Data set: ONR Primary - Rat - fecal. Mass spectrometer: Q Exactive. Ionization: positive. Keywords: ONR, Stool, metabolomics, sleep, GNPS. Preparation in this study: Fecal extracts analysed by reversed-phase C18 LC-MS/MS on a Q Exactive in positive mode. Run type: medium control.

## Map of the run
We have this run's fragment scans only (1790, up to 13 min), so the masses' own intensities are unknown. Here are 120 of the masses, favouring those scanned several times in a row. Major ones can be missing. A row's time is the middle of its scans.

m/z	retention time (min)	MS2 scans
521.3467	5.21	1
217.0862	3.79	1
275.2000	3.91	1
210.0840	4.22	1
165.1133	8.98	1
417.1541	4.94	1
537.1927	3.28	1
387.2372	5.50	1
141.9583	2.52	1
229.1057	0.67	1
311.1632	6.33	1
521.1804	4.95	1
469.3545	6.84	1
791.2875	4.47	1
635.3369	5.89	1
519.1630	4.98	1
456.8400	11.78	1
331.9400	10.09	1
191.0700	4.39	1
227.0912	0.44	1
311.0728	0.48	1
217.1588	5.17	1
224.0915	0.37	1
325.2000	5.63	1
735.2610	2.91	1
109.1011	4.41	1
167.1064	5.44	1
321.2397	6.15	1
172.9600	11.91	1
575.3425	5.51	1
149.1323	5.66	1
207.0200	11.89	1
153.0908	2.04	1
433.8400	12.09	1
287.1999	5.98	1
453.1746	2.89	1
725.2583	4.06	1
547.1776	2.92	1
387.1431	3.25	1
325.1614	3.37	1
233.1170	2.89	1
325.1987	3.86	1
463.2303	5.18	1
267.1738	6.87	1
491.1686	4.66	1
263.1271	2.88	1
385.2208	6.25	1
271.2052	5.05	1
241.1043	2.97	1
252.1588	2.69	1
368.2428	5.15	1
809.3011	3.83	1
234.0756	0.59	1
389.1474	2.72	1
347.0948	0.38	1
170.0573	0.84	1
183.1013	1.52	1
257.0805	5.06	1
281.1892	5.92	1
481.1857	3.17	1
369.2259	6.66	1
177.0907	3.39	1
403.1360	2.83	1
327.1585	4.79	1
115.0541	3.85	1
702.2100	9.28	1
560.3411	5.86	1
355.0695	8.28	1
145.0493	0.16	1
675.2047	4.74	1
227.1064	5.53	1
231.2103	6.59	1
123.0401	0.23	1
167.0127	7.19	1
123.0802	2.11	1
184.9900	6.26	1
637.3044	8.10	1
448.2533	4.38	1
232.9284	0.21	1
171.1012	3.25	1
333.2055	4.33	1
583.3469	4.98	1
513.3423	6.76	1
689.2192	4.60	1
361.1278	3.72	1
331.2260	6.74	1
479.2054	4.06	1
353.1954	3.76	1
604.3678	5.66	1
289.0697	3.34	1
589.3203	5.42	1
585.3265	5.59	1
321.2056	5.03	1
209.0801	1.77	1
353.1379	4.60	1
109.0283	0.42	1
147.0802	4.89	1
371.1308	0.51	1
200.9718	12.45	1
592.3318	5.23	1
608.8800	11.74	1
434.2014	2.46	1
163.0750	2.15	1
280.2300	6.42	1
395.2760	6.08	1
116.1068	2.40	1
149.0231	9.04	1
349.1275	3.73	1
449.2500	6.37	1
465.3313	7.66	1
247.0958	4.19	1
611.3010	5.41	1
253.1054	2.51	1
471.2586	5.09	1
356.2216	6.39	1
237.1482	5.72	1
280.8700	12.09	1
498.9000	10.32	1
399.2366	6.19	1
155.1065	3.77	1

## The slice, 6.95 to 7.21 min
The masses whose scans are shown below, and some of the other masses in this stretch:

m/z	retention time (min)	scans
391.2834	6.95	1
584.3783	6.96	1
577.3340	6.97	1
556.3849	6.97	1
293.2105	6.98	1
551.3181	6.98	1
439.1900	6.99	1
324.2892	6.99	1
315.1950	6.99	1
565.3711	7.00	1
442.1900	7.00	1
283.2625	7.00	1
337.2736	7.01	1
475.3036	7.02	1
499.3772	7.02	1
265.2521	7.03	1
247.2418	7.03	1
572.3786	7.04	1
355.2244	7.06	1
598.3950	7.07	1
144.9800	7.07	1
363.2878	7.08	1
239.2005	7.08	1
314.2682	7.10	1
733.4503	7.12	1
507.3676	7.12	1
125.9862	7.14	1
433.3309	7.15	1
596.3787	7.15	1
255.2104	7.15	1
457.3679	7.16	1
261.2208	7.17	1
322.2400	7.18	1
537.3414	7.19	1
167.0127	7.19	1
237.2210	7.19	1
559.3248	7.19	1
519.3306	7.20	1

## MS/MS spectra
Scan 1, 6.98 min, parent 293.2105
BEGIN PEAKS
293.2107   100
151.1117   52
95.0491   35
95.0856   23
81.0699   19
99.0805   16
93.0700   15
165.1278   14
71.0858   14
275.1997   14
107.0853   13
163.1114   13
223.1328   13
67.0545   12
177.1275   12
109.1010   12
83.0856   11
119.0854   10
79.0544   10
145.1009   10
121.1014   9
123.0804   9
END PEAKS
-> The ion is C18H29O3+. Confidence 1.00.
Assigned peaks: 67.0545 = C5H7+; 71.0858 = C5H11+; 79.0544 = C6H7+; 81.0699 = C6H9+; 83.0856 = C6H11+; 93.0700 = C7H9+; 95.0491 = C6H7O+; 95.0856 = C7H11+; 99.0805 = C6H11O+; 107.0853 = C8H11+; 109.1010 = C8H13+; 119.0854 = C9H11+; 121.1014 = C9H13+; 123.0804 = C8H11O+; 145.1009 = C11H13+; 151.1117 = C10H15O+; 163.1114 = C11H15O+; 165.1278 = C11H17O+; 177.1275 = C12H17O+; 223.1328 = C13H19O3+ (loss of C5H10); 275.1997 = C18H27O2+ (loss of H2O); 293.2107 = C18H29O3+ (precursor)

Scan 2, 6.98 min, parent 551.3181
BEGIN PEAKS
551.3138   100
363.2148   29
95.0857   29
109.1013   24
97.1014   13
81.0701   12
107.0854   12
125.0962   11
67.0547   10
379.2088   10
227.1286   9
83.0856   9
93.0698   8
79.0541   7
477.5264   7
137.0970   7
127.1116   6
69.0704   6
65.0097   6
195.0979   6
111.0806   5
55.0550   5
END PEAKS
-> Fragments with one fitting formula: 127.1116 C8H15O+, 125.0962 C8H13O+, 111.0806 C7H11O+, 109.1013 C8H13+, 107.0854 C8H11+, 97.1014 C7H13+, 95.0857 C7H11+, 93.0698 C7H9+, 83.0856 C6H11+, 81.0701 C6H9+, 79.0541 C6H7+, 69.0704 C5H9+, 67.0547 C5H7+. No formula scored well. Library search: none.

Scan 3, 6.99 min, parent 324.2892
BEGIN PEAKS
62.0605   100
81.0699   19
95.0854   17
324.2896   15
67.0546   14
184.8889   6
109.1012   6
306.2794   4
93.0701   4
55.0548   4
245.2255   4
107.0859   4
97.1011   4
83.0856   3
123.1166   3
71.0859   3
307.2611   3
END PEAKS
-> [M+H]+ of NAE 18:2, C20H37NO2. Confidence 0.98.
Assigned peaks: 55.0548 = C4H7+; 62.0605 = C2H8NO+; 67.0546 = C5H7+; 81.0699 = C6H9+; 93.0701 = C7H9+; 95.0854 = C7H11+; 109.1012 = C8H13+; 306.2794 = C20H36NO+ (loss of H2O); 324.2896 = C20H38NO2+ (precursor)

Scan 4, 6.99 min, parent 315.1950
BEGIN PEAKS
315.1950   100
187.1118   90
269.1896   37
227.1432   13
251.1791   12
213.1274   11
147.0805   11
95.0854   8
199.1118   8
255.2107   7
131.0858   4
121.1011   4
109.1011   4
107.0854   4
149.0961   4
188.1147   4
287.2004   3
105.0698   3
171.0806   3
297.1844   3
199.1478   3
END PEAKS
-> Formula C20H26O3, ion [M+H]+. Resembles 1,4a-dimethyl-9-oxo-7-propan-2-yl-3,4,10,10a-tetrahydro-2H-phenanthrene-1-carboxylic acid (CC(C)c1ccc2c(c1)C(=O)CC1C(C)(C(=O)O)CCCC21C) but not peak for peak; possibly an isomer. (Lipids and lipid-like molecules / Prenol lipids).
Assigned peaks: 131.0858 = C10H11+; 147.0805 = C10H11O+; 171.0806 = C12H11O+; 187.1118 = C13H15O+; 199.1118 = C14H15O+; 213.1274 = C15H17O+; 227.1432 = C16H19O+ (loss of C4H8O2); 251.1791 = C19H23+ (loss of CH2O2 + H2O); 269.1896 = C19H25O+ (loss of CH2O2); 315.1950 = C20H27O3+ (precursor)

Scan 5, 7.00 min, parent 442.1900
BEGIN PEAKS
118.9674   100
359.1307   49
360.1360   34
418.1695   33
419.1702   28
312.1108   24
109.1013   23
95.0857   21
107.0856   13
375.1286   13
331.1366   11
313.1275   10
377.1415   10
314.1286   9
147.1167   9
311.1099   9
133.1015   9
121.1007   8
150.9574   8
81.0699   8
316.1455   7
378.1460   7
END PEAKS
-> Fragments with one fitting formula: 147.1167 C11H15+, 133.1015 C10H13+, 121.1007 C9H13+, 109.1013 C8H13+, 107.0856 C8H11+, 95.0857 C7H11+, 81.0699 C6H9+. No formula scored well. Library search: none.

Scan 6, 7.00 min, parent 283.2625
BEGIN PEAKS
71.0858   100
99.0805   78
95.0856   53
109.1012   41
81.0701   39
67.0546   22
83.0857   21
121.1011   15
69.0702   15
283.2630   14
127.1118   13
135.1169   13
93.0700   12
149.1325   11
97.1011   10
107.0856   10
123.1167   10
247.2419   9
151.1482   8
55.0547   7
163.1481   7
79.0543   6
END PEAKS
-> C18H35O2+; most likely C18H34O2 as [M+H]+. No structure assigned. Confidence 0.87.
Assigned peaks: 55.0547 = C4H7+; 67.0546 = C5H7+; 69.0702 = C5H9+; 71.0858 = C5H11+; 79.0543 = C6H7+; 81.0701 = C6H9+; 83.0857 = C6H11+; 93.0700 = C7H9+; 95.0856 = C7H11+; 97.1011 = C7H13+; 99.0805 = C6H11O+; 107.0856 = C8H11+; 109.1012 = C8H13+; 121.1011 = C9H13+; 123.1167 = C9H15+; 127.1118 = C8H15O+; 135.1169 = C10H15+; 149.1325 = C11H17+; 151.1482 = C11H19+; 247.2419 = C18H31+ (loss of 2 H2O); 283.2630 = C18H35O2+ (precursor)
Chance of each structure for C18H34O2 [M+H]+: 11-[(2R,3S)-3-pentyloxiran-2-yl]undec-9-en-1-ol, CCCCCC1OC1CC=CCCCCCCCCO: 0.11; CCCCCC(=O)CCCCC=CCCCCCCO (in silico): 0.07; octadecane-2,13-dione, CCCCCC(=O)CCCCCCCCCCC(C)=O: 0.05; octadecane-6,13-dione, CCCCCC(=O)CCCCCCC(=O)CCCCC: 0.04; none of these: 0.73

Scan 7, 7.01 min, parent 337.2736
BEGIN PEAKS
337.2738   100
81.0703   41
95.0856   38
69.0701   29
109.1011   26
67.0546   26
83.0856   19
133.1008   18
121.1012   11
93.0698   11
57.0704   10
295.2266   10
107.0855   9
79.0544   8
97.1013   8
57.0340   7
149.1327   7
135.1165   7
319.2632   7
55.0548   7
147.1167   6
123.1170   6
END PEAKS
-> A weak lead: MG 18:2, C21H38O4, [M+H-H2O]+. Confidence 0.61.
Assigned peaks: 55.0548 = C4H7+; 57.0340 = C3H5O+; 57.0704 = C4H9+; 67.0546 = C5H7+; 69.0701 = C5H9+; 79.0544 = C6H7+; 81.0703 = C6H9+; 83.0856 = C6H11+; 93.0698 = C7H9+; 95.0856 = C7H11+; 97.1013 = C7H13+; 107.0855 = C8H11+; 109.1011 = C8H13+; 121.1012 = C9H13+; 123.1170 = C9H15+; 133.1008 = C10H13+; 135.1165 = C10H15+; 147.1167 = C11H15+; 149.1327 = C11H17+; 295.2266 = C18H31O3+ (loss of C3H6); 319.2632 = C21H35O2+ (loss of H2O); 337.2738 = C21H37O3+ (precursor)

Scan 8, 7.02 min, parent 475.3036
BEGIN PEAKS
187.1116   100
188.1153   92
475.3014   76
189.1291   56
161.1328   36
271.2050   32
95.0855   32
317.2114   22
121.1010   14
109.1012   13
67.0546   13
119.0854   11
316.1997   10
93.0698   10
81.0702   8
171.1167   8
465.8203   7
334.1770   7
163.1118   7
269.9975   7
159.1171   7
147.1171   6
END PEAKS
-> Fragments with one fitting formula: 171.1167 C13H15+, 163.1118 C11H15O+, 161.1328 C12H17+, 159.1171 C12H15+, 147.1171 C11H15+, 121.1010 C9H13+, 119.0854 C9H11+, 109.1012 C8H13+, 95.0855 C7H11+, 93.0698 C7H9+, 81.0702 C6H9+, 67.0546 C5H7+. No formula scored well. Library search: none.

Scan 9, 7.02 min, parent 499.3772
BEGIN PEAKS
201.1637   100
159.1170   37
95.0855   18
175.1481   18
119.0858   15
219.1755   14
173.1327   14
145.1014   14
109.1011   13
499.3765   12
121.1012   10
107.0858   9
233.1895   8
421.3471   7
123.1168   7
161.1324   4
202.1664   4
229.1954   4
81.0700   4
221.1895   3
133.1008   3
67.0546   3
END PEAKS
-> Tentative composition C32H51O4+. This spectrum alone may not be enough to confirm it. Confidence 0.73.
Assigned peaks: 95.0855 = C7H11+; 107.0858 = C8H11+; 109.1011 = C8H13+; 119.0858 = C9H11+; 121.1012 = C9H13+; 123.1168 = C9H15+; 145.1014 = C11H13+; 159.1170 = C12H15+; 161.1324 = C12H17+; 173.1327 = C13H17+; 175.1481 = C13H19+; 201.1637 = C15H21+; 233.1895 = C16H25O+; 421.3471 = C30H45O+ (loss of C2H6O3); 499.3765 = C32H51O4+ (precursor)

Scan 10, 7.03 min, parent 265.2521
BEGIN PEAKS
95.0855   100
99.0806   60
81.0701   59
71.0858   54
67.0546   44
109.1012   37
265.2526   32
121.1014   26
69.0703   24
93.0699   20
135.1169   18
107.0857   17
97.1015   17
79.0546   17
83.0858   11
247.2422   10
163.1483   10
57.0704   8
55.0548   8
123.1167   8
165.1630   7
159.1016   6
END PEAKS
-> Appears at about the same time as scan 6, and together they fit one molecule, C18H34O2, as [M+H]+ there and [M+H-H2O]+ here. So this ion is probably C18H33O+.
Assigned peaks: 55.0548 = C4H7+; 57.0704 = C4H9+; 67.0546 = C5H7+; 69.0703 = C5H9+; 71.0858 = C5H11+; 79.0546 = C6H7+; 81.0701 = C6H9+; 83.0858 = C6H11+; 93.0699 = C7H9+; 95.0855 = C7H11+; 97.1015 = C7H13+; 99.0806 = C6H11O+; 107.0857 = C8H11+; 109.1012 = C8H13+; 121.1014 = C9H13+; 123.1167 = C9H15+; 135.1169 = C10H15+; 163.1483 = C12H19+; 165.1630 = C12H21+; 247.2422 = C18H31+ (loss of H2O); 265.2526 = C18H33O+ (precursor)

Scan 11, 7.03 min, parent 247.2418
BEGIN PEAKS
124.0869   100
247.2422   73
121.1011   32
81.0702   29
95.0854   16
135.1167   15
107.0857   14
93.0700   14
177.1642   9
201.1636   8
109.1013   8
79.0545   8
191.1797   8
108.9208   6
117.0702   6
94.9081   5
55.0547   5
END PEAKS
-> Elutes with scan 6, and the two masses fit one molecule, C18H34O2, as [M+H]+ there and [M+H-2H2O]+ here. So this ion is probably C18H31+.
Assigned peaks: 55.0547 = C4H7+; 79.0545 = C6H7+; 81.0702 = C6H9+; 93.0700 = C7H9+; 95.0854 = C7H11+; 107.0857 = C8H11+; 109.1013 = C8H13+; 121.1011 = C9H13+; 135.1167 = C10H15+; 177.1642 = C13H21+ (loss of C5H10); 191.1797 = C14H23+ (loss of C4H8); 247.2422 = C18H31+ (precursor)
Chance of each structure: octadeca-7,9,12-trien-6-ol, CCCCCC=CCC=CC=CC(O)CCCCC as [M+H-H2O]+: 0.16; octadeca-9,12,15-trien-8-ol, CCC=CCC=CCC=CC(O)CCCCCCC as [M+H-H2O]+: 0.08; octadeca-3,6,9,12-tetraene, CCC=CCC=CCC=CCC=CCCCCC as [M+H]+: 0.06; none of these: 0.70

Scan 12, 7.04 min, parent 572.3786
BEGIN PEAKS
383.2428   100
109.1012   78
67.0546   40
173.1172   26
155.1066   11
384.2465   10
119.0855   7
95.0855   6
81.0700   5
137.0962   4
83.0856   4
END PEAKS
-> Tentative composition C30H54NO9+.
Assigned peaks: 67.0546 = C5H7+; 81.0700 = C6H9+; 95.0855 = C7H11+; 109.1012 = C8H13+; 119.0855 = C9H11+; 137.0962 = C9H13O+; 155.1066 = C9H15O2+; 173.1172 = C9H17O3+; 383.2428 = C21H35O6+

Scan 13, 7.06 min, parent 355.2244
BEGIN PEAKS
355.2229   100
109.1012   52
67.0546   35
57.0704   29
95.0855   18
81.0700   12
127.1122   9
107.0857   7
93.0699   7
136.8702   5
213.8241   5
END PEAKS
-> Fragments with one fitting formula: 127.1122 C8H15O+, 109.1012 C8H13+, 107.0857 C8H11+, 95.0855 C7H11+, 93.0699 C7H9+, 81.0700 C6H9+, 67.0546 C5H7+, 57.0704 C4H9+. Tentative formulas, best first: C16H36O6P+, score 0.26; C21H32NaO3+, score 0.22. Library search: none.

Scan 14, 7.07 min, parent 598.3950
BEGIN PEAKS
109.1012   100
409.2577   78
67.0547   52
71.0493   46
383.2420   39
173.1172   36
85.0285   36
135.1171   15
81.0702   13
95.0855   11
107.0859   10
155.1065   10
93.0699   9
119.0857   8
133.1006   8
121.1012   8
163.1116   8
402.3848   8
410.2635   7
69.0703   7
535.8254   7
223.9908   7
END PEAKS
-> Fragments with one fitting formula: 173.1172 C9H17O3+, 163.1116 C11H15O+, 155.1065 C9H15O2+, 135.1171 C10H15+, 133.1006 C10H13+, 121.1012 C9H13+, 119.0857 C9H11+, 109.1012 C8H13+, 107.0859 C8H11+, 95.0855 C7H11+, 93.0699 C7H9+, 85.0285 C4H5O2+, 81.0702 C6H9+, 71.0493 C4H7O+, 69.0703 C5H9+, 67.0547 C5H7+. Tentative formulas, best first: C32H56NO9+, score 0.41. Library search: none.

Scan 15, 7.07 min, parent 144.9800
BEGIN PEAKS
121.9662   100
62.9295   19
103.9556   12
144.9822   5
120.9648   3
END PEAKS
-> Likely inorganic or metal-containing ion. Confidence 0.80.

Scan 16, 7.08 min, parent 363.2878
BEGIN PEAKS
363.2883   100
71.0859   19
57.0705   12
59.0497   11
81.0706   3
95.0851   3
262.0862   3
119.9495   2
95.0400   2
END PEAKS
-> Fragments with one fitting formula: 95.0851 C7H11+, 71.0859 C5H11+. No formula scored well. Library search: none.

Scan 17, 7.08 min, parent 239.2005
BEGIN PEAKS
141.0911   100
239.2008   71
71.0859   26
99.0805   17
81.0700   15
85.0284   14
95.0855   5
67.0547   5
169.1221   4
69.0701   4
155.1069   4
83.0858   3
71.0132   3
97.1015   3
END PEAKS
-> The ion is C15H27O2+. Confidence 0.97.
Assigned peaks: 67.0547 = C5H7+; 71.0859 = C5H11+; 81.0700 = C6H9+; 85.0284 = C4H5O2+; 95.0855 = C7H11+; 99.0805 = C6H11O+; 141.0911 = C8H13O2+ (loss of C7H14); 169.1221 = C10H17O2+ (loss of C5H10); 239.2008 = C15H27O2+ (precursor)

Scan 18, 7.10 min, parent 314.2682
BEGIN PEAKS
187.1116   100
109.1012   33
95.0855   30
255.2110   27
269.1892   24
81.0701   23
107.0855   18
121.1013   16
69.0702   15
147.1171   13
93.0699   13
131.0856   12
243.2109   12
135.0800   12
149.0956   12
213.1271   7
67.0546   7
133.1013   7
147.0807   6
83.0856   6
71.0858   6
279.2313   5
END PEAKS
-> The ion is C18H36NO3+. Confidence 1.00.
Assigned peaks: 67.0546 = C5H7+; 69.0702 = C5H9+; 71.0858 = C5H11+; 81.0701 = C6H9+; 83.0856 = C6H11+; 93.0699 = C7H9+; 95.0855 = C7H11+; 107.0855 = C8H11+; 109.1012 = C8H13+; 121.1013 = C9H13+; 131.0856 = C10H11+; 133.1013 = C10H13+; 135.0800 = C9H11O+; 147.0807 = C10H11O+; 147.1171 = C11H15+; 149.0956 = C10H13O+; 243.2109 = C18H27+; 279.2313 = C18H31O2+ (loss of H2O + NH3)

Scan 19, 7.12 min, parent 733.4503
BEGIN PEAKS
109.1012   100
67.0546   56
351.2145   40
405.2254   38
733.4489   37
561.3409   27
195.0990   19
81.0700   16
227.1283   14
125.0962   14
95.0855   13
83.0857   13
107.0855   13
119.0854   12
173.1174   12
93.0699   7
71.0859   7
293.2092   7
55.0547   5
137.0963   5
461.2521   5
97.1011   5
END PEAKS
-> Tentative composition C39H66NaO11+. Confidence 0.53.
Assigned peaks: 55.0547 = C4H7+; 67.0546 = C5H7+; 71.0859 = C5H11+; 81.0700 = C6H9+; 83.0857 = C6H11+; 93.0699 = C7H9+; 95.0855 = C7H11+; 97.1011 = C7H13+; 107.0855 = C8H11+; 109.1012 = C8H13+; 119.0854 = C9H11+; 125.0962 = C8H13O+; 137.0963 = C9H13O+; 173.1174 = C9H17O3+; 195.0990 = C9H16NaO3+; 227.1283 = C12H19O4+; 293.2092 = C16H30NaO3+; 351.2145 = C18H32NaO5+; 405.2254 = C21H34NaO6+; 733.4489 = C39H66NaO11+ (precursor)

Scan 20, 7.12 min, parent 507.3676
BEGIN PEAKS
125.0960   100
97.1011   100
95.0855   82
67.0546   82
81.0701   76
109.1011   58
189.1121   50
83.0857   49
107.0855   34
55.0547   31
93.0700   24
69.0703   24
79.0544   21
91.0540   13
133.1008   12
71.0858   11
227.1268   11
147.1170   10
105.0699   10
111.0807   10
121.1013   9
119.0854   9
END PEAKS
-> The ion is C30H51O6+. Confidence 0.98.
Assigned peaks: 55.0547 = C4H7+; 67.0546 = C5H7+; 69.0703 = C5H9+; 71.0858 = C5H11+; 79.0544 = C6H7+; 81.0701 = C6H9+; 83.0857 = C6H11+; 91.0540 = C7H7+; 93.0700 = C7H9+; 95.0855 = C7H11+; 97.1011 = C7H13+; 105.0699 = C8H9+; 107.0855 = C8H11+; 109.1011 = C8H13+; 111.0807 = C7H11O+; 119.0854 = C9H11+; 121.1013 = C9H13+; 125.0960 = C8H13O+; 133.1008 = C10H13+; 147.1170 = C11H15+; 189.1121 = C9H17O4+; 227.1268 = C12H19O4+

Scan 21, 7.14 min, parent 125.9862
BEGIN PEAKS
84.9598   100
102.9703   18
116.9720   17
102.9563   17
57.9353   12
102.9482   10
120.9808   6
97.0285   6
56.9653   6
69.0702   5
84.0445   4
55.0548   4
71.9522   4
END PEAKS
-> Likely inorganic or metal-containing ion. Confidence 0.80.

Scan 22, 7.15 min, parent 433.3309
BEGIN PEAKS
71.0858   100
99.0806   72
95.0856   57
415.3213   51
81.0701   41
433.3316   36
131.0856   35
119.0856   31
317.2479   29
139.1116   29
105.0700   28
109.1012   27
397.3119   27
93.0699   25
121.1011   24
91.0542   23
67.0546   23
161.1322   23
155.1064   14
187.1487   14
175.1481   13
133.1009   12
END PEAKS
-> The ion is C27H45O4+. Confidence 0.97.
Assigned peaks: 67.0546 = C5H7+; 71.0858 = C5H11+; 81.0701 = C6H9+; 91.0542 = C7H7+; 93.0699 = C7H9+; 95.0856 = C7H11+; 99.0806 = C6H11O+; 105.0700 = C8H9+; 109.1012 = C8H13+; 119.0856 = C9H11+; 121.1011 = C9H13+; 131.0856 = C10H11+; 133.1009 = C10H13+; 139.1116 = C9H15O+; 155.1064 = C9H15O2+; 161.1322 = C12H17+; 175.1481 = C13H19+; 187.1487 = C14H19+; 317.2479 = C21H33O2+; 415.3213 = C27H43O3+ (loss of H2O); 433.3316 = C27H45O4+ (precursor)

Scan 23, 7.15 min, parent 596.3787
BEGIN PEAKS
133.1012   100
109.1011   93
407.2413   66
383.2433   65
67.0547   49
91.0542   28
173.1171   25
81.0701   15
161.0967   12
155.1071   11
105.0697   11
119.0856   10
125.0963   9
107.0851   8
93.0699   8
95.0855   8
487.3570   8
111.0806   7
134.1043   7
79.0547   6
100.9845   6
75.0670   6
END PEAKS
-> Tentative formulas, best first: C32H54NO9+, score 0.83. Top candidate: [M+NH4]+ of C32H50O9. If C32H54NO9+: fragments: 407.2413 C23H35O6+, 383.2433 C21H35O6+, 173.1171 C9H17O3+, 161.0967 C11H13O+, 155.1071 C9H15O2+, 133.1012 C10H13+, 125.0963 C8H13O+, 119.0856 C9H11+, 111.0806 C7H11O+, 109.1011 C8H13+, 107.0851 C8H11+, 105.0697 C8H9+, 95.0855 C7H11+, 93.0699 C7H9+, 91.0542 C7H7+, 81.0701 C6H9+, 79.0547 C6H7+, 67.0547 C5H7+. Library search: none.

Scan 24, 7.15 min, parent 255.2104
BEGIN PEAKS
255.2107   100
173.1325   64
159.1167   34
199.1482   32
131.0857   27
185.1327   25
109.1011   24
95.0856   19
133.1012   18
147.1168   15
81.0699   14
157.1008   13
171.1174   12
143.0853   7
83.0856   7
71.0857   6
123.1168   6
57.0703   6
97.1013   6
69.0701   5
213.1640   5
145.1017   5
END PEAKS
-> The ion is C19H27+. Confidence 1.00.
Assigned peaks: 57.0703 = C4H9+; 69.0701 = C5H9+; 71.0857 = C5H11+; 81.0699 = C6H9+; 83.0856 = C6H11+; 95.0856 = C7H11+; 97.1013 = C7H13+; 109.1011 = C8H13+; 123.1168 = C9H15+; 131.0857 = C10H11+; 133.1012 = C10H13+; 143.0853 = C11H11+; 145.1017 = C11H13+; 147.1168 = C11H15+; 157.1008 = C12H13+ (loss of C7H14); 159.1167 = C12H15+ (loss of C7H12); 171.1174 = C13H15+ (loss of C6H12); 173.1325 = C13H17+ (loss of C6H10); 185.1327 = C14H17+ (loss of C5H10); 199.1482 = C15H19+ (loss of C4H8); 213.1640 = C16H21+ (loss of C3H6); 255.2107 = C19H27+ (precursor)

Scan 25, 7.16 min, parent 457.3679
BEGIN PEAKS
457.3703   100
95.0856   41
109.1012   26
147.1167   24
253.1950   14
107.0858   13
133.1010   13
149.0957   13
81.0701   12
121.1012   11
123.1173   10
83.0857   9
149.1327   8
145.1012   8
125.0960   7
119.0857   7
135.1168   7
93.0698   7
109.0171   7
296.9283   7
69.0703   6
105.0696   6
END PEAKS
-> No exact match. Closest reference: Protopanaxadiol, CC(C)=CCCC(C)(O)C1CCC2(C)C1C(O)CC1C3(C)CCC(O)C(C)(C)C3CCC12C ([M+H-H2O]+ 443.3884), shifted by +13.9793 (+O -H2). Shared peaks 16, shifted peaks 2. That gives C30H49O3+. The link is tentative.
Assigned peaks: 69.0703 = C5H9+; 81.0701 = C6H9+; 83.0857 = C6H11+; 93.0698 = C7H9+; 95.0856 = C7H11+; 105.0696 = C8H9+; 107.0858 = C8H11+; 109.1012 = C8H13+; 119.0857 = C9H11+; 121.1012 = C9H13+; 123.1173 = C9H15+; 125.0960 = C8H13O+; 133.1010 = C10H13+; 135.1168 = C10H15+; 145.1012 = C11H13+; 147.1167 = C11H15+; 149.0957 = C10H13O+; 149.1327 = C11H17+; 457.3703 = C30H49O3+ (precursor)

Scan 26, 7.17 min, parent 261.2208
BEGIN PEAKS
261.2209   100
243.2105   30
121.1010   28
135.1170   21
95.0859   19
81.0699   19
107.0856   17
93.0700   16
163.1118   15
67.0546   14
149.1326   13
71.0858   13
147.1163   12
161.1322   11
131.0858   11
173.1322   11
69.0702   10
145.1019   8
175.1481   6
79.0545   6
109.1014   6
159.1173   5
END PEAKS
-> The ion is C18H29O+. Confidence 1.00. Class: Fatty Acyls.
Assigned peaks: 67.0546 = C5H7+; 69.0702 = C5H9+; 71.0858 = C5H11+; 79.0545 = C6H7+; 81.0699 = C6H9+; 93.0700 = C7H9+; 95.0859 = C7H11+; 107.0856 = C8H11+; 109.1014 = C8H13+; 121.1010 = C9H13+; 131.0858 = C10H11+; 135.1170 = C10H15+; 145.1019 = C11H13+; 147.1163 = C11H15+; 149.1326 = C11H17+; 159.1173 = C12H15+; 161.1322 = C12H17+; 163.1118 = C11H15O+ (loss of C7H14); 173.1322 = C13H17+ (loss of C5H12O); 175.1481 = C13H19+ (loss of C5H10O); 243.2105 = C18H27+ (loss of H2O); 261.2209 = C18H29O+ (precursor)

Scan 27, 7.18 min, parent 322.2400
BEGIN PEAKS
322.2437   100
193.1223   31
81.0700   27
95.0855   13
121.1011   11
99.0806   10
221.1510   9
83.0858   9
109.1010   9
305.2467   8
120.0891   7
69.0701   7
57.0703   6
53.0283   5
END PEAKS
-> Fragments with one fitting formula: 121.1011 C9H13+, 109.1010 C8H13+, 99.0806 C6H11O+, 95.0855 C7H11+, 83.0858 C6H11+, 81.0700 C6H9+, 69.0701 C5H9+, 57.0703 C4H9+. No formula scored well. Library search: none.

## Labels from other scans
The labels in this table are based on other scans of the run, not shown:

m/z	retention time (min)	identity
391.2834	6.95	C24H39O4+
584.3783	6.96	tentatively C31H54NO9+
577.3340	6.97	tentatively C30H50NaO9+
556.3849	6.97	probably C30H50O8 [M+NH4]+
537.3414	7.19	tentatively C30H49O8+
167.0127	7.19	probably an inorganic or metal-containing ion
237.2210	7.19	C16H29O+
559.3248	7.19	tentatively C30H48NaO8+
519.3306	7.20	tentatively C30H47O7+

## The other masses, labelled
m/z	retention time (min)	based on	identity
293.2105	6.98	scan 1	C18H29O3+
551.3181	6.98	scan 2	unassigned
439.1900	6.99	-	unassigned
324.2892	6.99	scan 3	NAE 18:2, C20H37NO2 [M+H]+
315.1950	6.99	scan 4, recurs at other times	tentatively 1,4a-dimethyl-9-oxo-7-propan-2-yl-3,4,10,10a-tetrahydro-2H-phenanthrene-1-carboxylic acid or an isomer, C20H26O3 [M+H]+ (perhaps background, or a peak's tail)
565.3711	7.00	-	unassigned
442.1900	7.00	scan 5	unassigned
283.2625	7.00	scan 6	probably C18H34O2 [M+H]+
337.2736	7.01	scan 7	tentatively MG 18:2, C21H38O4 [M+H-H2O]+
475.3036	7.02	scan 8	unassigned
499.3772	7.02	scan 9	tentatively C32H51O4+
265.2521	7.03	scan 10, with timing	probably [M+H-H2O]+ of the molecule that gives 283.2625 (C18H34O2)
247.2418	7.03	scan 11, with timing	probably [M+H-2H2O]+ of the molecule that gives 283.2625 (C18H34O2)
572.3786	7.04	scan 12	tentatively C30H54NO9+
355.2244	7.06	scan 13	unassigned
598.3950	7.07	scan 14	unassigned
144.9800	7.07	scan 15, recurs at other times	probably an inorganic or metal-containing ion (perhaps background, or a peak's tail)
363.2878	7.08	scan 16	unassigned
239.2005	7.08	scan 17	C15H27O2+
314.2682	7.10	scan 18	C18H36NO3+
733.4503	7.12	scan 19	tentatively C39H66NaO11+
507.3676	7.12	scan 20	C30H51O6+
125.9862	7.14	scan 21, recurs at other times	probably an inorganic or metal-containing ion (perhaps background, or a peak's tail)
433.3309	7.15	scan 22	C27H45O4+
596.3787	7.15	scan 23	unassigned
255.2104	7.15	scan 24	C19H27+
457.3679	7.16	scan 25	C30H49O3+
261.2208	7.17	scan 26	C18H29O+
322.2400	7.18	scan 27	unassigned

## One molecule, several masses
- At 7.00 min, 3 masses probably come from one molecule, C18H34O2: 283.2625 [M+H]+, 265.2521 [M+H-H2O]+ and 247.2418 [M+H-2H2O]+.